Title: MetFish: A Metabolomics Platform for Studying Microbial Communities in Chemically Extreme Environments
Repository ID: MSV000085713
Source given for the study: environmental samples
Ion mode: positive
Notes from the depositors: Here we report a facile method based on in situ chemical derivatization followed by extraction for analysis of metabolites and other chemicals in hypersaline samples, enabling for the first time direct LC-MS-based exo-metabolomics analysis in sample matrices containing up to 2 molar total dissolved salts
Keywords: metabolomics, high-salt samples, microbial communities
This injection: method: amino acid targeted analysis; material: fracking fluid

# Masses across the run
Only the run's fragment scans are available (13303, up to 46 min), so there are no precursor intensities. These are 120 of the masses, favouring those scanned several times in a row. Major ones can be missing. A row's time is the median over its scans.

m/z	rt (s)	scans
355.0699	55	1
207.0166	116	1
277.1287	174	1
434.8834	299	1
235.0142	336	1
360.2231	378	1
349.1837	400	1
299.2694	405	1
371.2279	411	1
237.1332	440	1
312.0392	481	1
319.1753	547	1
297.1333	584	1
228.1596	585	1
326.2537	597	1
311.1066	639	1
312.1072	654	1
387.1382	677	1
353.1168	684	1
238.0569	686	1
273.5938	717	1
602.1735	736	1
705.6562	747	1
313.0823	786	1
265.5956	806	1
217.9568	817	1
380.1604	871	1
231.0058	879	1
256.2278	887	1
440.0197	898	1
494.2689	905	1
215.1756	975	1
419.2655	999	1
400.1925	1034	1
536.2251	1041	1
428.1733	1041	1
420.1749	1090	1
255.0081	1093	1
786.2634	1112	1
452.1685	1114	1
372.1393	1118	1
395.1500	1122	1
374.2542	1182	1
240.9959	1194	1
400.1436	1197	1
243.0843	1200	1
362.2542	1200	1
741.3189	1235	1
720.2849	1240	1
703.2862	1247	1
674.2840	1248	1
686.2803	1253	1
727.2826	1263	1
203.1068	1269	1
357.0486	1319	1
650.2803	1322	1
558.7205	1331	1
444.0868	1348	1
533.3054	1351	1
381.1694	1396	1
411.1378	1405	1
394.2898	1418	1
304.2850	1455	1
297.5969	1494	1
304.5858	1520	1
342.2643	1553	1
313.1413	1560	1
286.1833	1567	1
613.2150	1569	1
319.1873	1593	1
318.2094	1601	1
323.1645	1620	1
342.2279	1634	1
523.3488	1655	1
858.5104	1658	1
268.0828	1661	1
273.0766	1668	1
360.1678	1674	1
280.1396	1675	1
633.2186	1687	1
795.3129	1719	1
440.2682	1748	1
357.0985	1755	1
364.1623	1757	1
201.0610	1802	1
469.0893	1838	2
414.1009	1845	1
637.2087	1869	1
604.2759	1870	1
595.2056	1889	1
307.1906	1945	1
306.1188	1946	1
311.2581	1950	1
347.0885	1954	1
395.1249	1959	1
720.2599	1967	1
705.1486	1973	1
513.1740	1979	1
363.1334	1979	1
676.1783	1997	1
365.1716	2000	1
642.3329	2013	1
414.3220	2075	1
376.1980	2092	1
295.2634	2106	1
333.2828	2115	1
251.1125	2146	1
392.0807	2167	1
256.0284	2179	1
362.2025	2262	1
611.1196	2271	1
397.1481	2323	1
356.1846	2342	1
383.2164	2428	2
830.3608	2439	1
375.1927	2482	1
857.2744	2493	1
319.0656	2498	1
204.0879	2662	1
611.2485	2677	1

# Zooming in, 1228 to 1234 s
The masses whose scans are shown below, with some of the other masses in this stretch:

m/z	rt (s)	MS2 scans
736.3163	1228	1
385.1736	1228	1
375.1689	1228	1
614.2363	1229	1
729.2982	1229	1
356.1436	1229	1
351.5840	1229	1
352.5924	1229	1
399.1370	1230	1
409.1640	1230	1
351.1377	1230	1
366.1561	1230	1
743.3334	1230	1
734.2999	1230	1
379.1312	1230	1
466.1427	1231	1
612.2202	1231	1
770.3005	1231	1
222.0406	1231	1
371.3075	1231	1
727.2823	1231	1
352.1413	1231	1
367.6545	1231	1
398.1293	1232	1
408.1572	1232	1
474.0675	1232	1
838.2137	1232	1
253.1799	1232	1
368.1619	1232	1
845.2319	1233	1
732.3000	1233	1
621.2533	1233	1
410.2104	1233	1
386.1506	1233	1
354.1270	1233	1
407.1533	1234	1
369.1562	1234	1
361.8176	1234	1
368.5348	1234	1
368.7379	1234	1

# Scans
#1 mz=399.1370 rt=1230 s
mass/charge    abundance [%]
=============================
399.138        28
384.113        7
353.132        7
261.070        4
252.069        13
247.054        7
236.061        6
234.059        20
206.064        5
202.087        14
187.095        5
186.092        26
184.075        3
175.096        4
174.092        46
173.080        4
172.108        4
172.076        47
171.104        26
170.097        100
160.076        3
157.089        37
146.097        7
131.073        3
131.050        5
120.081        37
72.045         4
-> [M+H]+ of C21H22N2O4S; best candidate, uncertain: CN(C)c1cccc2c(S(=O)(=O)NC(Cc3ccccc3)C(=O)O)cccc12. (p = 0.56).
Peak assignments:
120.081: C8H10N+
131.050: C9H7O+
146.097: C10H12N+
157.089: C11H11N+•
172.076: C11H10NO+
186.092: C12H12NO+
202.087: C12H12NO2+
206.064: C11H12NOS+
234.059: C12H12NO2S+
247.054: C12H11N2O2S+
261.070: C13H13N2O2S+
353.132: C20H21N2O2S+
399.138: precursor
Possible structures for C21H22N2O4S [M+H]+ (probability):
CN(C)c1cccc2c(S(=O)(=O)NC(Cc3ccccc3)C(=O)O)cccc12, p=0.56
something else, p=0.44

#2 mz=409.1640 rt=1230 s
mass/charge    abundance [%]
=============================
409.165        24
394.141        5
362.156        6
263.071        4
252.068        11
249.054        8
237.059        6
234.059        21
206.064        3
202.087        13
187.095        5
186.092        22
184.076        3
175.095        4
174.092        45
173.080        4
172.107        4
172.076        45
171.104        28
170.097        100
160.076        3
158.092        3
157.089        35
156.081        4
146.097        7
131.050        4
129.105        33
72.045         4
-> Fragments with one fitting formula: 146.097 C10H12N+.

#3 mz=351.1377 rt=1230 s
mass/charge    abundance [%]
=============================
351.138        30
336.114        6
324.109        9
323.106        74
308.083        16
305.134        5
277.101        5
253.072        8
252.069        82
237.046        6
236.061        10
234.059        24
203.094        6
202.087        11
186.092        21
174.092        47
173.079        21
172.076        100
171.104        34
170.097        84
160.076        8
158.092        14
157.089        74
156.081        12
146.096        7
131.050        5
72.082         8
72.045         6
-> Ion C17H23N2O4S+, likely [M+H]+ of C17H22N2O4S; structure open. (p = 0.95).
Peak assignments:
72.045: C3H6NO+
72.082: C4H10N+
131.050: C9H7O+
146.096: C10H12N+
156.081: C11H10N+
157.089: C11H11N+•
160.076: C10H10NO+
172.076: C11H10NO+
186.092: C12H12NO+
202.087: C12H12NO2+
234.059: C12H12NO2S+
252.069: C12H14NO3S+
277.101: C14H17N2O2S+
305.134: C16H21N2O2S+
323.106: C15H19N2O4S+
351.138: precursor
Possible structures for C17H22N2O4S [M+H]+ (probability):
CC(C)C(NS(=O)(=O)c1cccc2c(N(C)C)cccc12)C(=O)O, p=0.46
CCCC(NS(=O)(=O)c1cccc2c(N(C)C)cccc12)C(=O)O, p=0.05
something else, p=0.49

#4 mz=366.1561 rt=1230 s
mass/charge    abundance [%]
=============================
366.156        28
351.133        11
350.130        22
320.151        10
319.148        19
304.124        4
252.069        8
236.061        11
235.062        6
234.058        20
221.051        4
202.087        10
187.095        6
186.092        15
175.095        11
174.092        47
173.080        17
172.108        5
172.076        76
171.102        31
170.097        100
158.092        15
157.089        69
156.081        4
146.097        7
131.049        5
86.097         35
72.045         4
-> Tentative formulas, best first: C18H24NO7+ 0.57. Assuming C18H24NO7+: assigned ions: 320.151 C17H22NO5+, 202.087 C12H12NO2+, 186.092 C12H12NO+, 172.076 C11H10NO+, 156.081 C11H10N+, 146.097 C10H12N+, 131.049 C9H7O+, 86.097 C5H12N+.

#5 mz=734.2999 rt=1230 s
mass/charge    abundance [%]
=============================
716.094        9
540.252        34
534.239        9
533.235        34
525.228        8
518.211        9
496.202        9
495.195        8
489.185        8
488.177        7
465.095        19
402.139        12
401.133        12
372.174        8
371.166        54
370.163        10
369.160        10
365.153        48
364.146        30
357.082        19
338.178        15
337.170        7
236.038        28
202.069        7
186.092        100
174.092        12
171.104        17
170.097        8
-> No annotation.

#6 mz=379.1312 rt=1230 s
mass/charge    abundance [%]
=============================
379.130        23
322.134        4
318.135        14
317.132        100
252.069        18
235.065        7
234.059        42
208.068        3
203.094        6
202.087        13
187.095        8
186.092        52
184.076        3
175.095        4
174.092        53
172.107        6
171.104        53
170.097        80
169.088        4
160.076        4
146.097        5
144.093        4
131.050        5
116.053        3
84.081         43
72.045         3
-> Fragments with one fitting formula: 146.097 C10H12N+, 84.081 C5H10N+.

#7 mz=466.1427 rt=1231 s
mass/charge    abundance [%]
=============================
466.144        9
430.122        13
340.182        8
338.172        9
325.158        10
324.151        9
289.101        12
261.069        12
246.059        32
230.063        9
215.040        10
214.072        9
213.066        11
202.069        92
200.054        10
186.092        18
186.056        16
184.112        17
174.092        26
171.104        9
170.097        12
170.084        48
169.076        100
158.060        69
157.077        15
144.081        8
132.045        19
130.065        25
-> Precursor loses 2 H2O to 430.122. Fragments with one fitting formula: 157.077 C10H9N2+, 144.081 C10H10N+, 130.065 C9H8N+.

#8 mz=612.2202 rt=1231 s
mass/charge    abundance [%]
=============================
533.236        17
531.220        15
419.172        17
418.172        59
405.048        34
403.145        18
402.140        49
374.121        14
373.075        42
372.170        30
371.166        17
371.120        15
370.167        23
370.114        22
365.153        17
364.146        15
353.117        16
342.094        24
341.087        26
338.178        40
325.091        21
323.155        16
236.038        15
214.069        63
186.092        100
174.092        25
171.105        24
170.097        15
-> Unknown.

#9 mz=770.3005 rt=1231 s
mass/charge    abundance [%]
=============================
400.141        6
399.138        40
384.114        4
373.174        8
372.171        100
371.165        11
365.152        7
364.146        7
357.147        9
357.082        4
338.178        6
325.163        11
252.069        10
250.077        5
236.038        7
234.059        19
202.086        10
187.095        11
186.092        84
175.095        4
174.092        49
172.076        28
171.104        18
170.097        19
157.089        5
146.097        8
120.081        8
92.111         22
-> Fragments with one fitting formula: 146.097 C10H12N+, 120.081 C8H10N+.

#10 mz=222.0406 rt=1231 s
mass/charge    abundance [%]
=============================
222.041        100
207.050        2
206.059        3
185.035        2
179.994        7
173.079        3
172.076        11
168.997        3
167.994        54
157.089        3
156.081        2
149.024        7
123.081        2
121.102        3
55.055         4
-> Best ion formula, uncertain: C11H12NS2+. (p = 0.54).
Peak assignments:
55.055: C4H7+
156.081: C11H10N+
167.994: C7H6NS2+
179.994: C8H6NS2+
222.041: precursor

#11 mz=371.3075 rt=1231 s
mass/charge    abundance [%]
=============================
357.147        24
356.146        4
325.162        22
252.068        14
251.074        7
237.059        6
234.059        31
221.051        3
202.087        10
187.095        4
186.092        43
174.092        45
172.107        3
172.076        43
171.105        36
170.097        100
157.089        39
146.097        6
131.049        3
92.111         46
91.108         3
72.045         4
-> Fragments with one fitting formula: 146.097 C10H12N+.

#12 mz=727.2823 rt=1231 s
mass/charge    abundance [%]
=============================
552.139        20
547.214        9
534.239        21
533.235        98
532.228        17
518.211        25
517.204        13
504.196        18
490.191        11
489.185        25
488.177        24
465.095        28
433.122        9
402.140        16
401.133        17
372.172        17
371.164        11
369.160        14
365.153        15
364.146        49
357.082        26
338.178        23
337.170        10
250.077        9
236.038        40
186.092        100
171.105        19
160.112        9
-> Fragments with one fitting formula: 160.112 C11H14N+.

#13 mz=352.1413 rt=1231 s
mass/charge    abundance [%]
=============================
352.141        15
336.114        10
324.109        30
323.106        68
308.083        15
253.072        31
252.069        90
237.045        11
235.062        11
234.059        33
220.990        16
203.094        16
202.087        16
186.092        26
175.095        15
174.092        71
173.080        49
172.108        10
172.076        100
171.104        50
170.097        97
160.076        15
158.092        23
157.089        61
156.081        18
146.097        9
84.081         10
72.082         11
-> Ion C17H23N2O4S+, likely [M+H]+ of C17H22N2O4S; structure open. The selected precursor is its M+1 isotope peak. (p = 0.79)

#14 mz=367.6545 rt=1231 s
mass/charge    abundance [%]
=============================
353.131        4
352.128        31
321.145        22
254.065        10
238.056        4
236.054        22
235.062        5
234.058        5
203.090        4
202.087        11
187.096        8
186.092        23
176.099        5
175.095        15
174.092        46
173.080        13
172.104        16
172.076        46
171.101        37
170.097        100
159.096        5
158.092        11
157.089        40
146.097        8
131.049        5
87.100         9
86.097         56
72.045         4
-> Fragments with one fitting formula: 146.097 C10H12N+, 86.097 C5H12N+.

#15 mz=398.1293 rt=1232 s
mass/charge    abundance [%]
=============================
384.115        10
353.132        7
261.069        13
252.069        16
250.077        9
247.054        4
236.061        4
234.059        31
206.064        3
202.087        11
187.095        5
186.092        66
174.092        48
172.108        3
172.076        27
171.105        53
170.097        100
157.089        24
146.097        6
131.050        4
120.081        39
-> Fragments with one fitting formula: 146.097 C10H12N+, 120.081 C8H10N+.

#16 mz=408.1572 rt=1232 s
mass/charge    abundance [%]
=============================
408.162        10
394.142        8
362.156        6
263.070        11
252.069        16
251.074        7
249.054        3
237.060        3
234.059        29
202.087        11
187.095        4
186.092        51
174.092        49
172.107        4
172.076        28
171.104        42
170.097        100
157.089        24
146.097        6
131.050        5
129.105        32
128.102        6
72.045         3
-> Best ion formula, uncertain: C19H26N3O5S+. (p = 0.53).
Peak assignments:
131.050: C9H7O+
146.097: C10H12N+
157.089: C11H11N+•
172.076: C11H10NO+
186.092: C12H12NO+
202.087: C12H12NO2+
234.059: C12H12NO2S+
263.070: C9H15N2O5S+
362.156: C18H24N3O3S+
408.162: precursor

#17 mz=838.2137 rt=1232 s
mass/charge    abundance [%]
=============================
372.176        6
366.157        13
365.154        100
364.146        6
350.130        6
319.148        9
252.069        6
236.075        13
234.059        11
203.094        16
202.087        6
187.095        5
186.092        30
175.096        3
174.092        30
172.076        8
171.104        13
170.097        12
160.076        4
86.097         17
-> Fragments with one fitting formula: 86.097 C5H12N+.

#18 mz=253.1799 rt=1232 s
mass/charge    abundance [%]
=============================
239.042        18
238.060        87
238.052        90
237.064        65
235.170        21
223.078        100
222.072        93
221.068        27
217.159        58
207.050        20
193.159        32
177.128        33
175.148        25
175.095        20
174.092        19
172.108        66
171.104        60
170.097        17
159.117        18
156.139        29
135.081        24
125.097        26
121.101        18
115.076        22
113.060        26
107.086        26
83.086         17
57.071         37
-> Best ion formula, uncertain: C15H25O3+.

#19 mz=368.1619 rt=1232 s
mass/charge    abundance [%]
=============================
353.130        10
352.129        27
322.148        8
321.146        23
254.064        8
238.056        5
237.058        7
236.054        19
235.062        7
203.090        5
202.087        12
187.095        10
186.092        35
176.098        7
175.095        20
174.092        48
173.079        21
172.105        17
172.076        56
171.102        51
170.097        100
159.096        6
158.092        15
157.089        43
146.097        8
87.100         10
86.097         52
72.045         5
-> Tentative formulas, best first: C20H22N3O4+ 0.10. Fragments with one fitting formula: 146.097 C10H12N+, 86.097 C5H12N+.

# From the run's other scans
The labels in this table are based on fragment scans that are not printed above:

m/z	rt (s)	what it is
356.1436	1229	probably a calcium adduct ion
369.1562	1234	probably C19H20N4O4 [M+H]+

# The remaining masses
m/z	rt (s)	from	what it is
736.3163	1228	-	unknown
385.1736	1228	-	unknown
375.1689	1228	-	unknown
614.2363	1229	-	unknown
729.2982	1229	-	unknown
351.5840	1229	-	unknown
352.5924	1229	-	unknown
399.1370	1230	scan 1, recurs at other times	tentatively CN(C)c1cccc2c(S(=O)(=O)NC(Cc3ccccc3)C(=O)O)cccc12, C21H22N2O4S [M+H]+ (perhaps background, or a peak's tail)
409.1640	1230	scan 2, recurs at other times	unknown (perhaps background, or a peak's tail)
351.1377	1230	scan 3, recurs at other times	probably C17H22N2O4S [M+H]+ (perhaps background, or a peak's tail)
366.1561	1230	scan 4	unknown
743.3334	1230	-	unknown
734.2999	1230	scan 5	unknown
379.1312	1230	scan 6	unknown
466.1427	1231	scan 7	unknown
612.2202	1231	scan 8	unknown
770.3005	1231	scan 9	unknown
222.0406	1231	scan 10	tentatively C11H12NS2+
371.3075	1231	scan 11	unknown
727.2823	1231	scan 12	unknown
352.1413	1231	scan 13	perhaps an isotope peak of C17H23N2O4S+
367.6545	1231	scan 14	unknown
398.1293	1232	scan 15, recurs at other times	unknown (perhaps background, or a peak's tail)
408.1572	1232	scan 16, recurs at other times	tentatively C19H26N3O5S+ (perhaps background, or a peak's tail)
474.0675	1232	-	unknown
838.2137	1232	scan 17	unknown
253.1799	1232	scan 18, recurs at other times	tentatively C15H25O3+ (perhaps background, or a peak's tail)
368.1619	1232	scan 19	unknown
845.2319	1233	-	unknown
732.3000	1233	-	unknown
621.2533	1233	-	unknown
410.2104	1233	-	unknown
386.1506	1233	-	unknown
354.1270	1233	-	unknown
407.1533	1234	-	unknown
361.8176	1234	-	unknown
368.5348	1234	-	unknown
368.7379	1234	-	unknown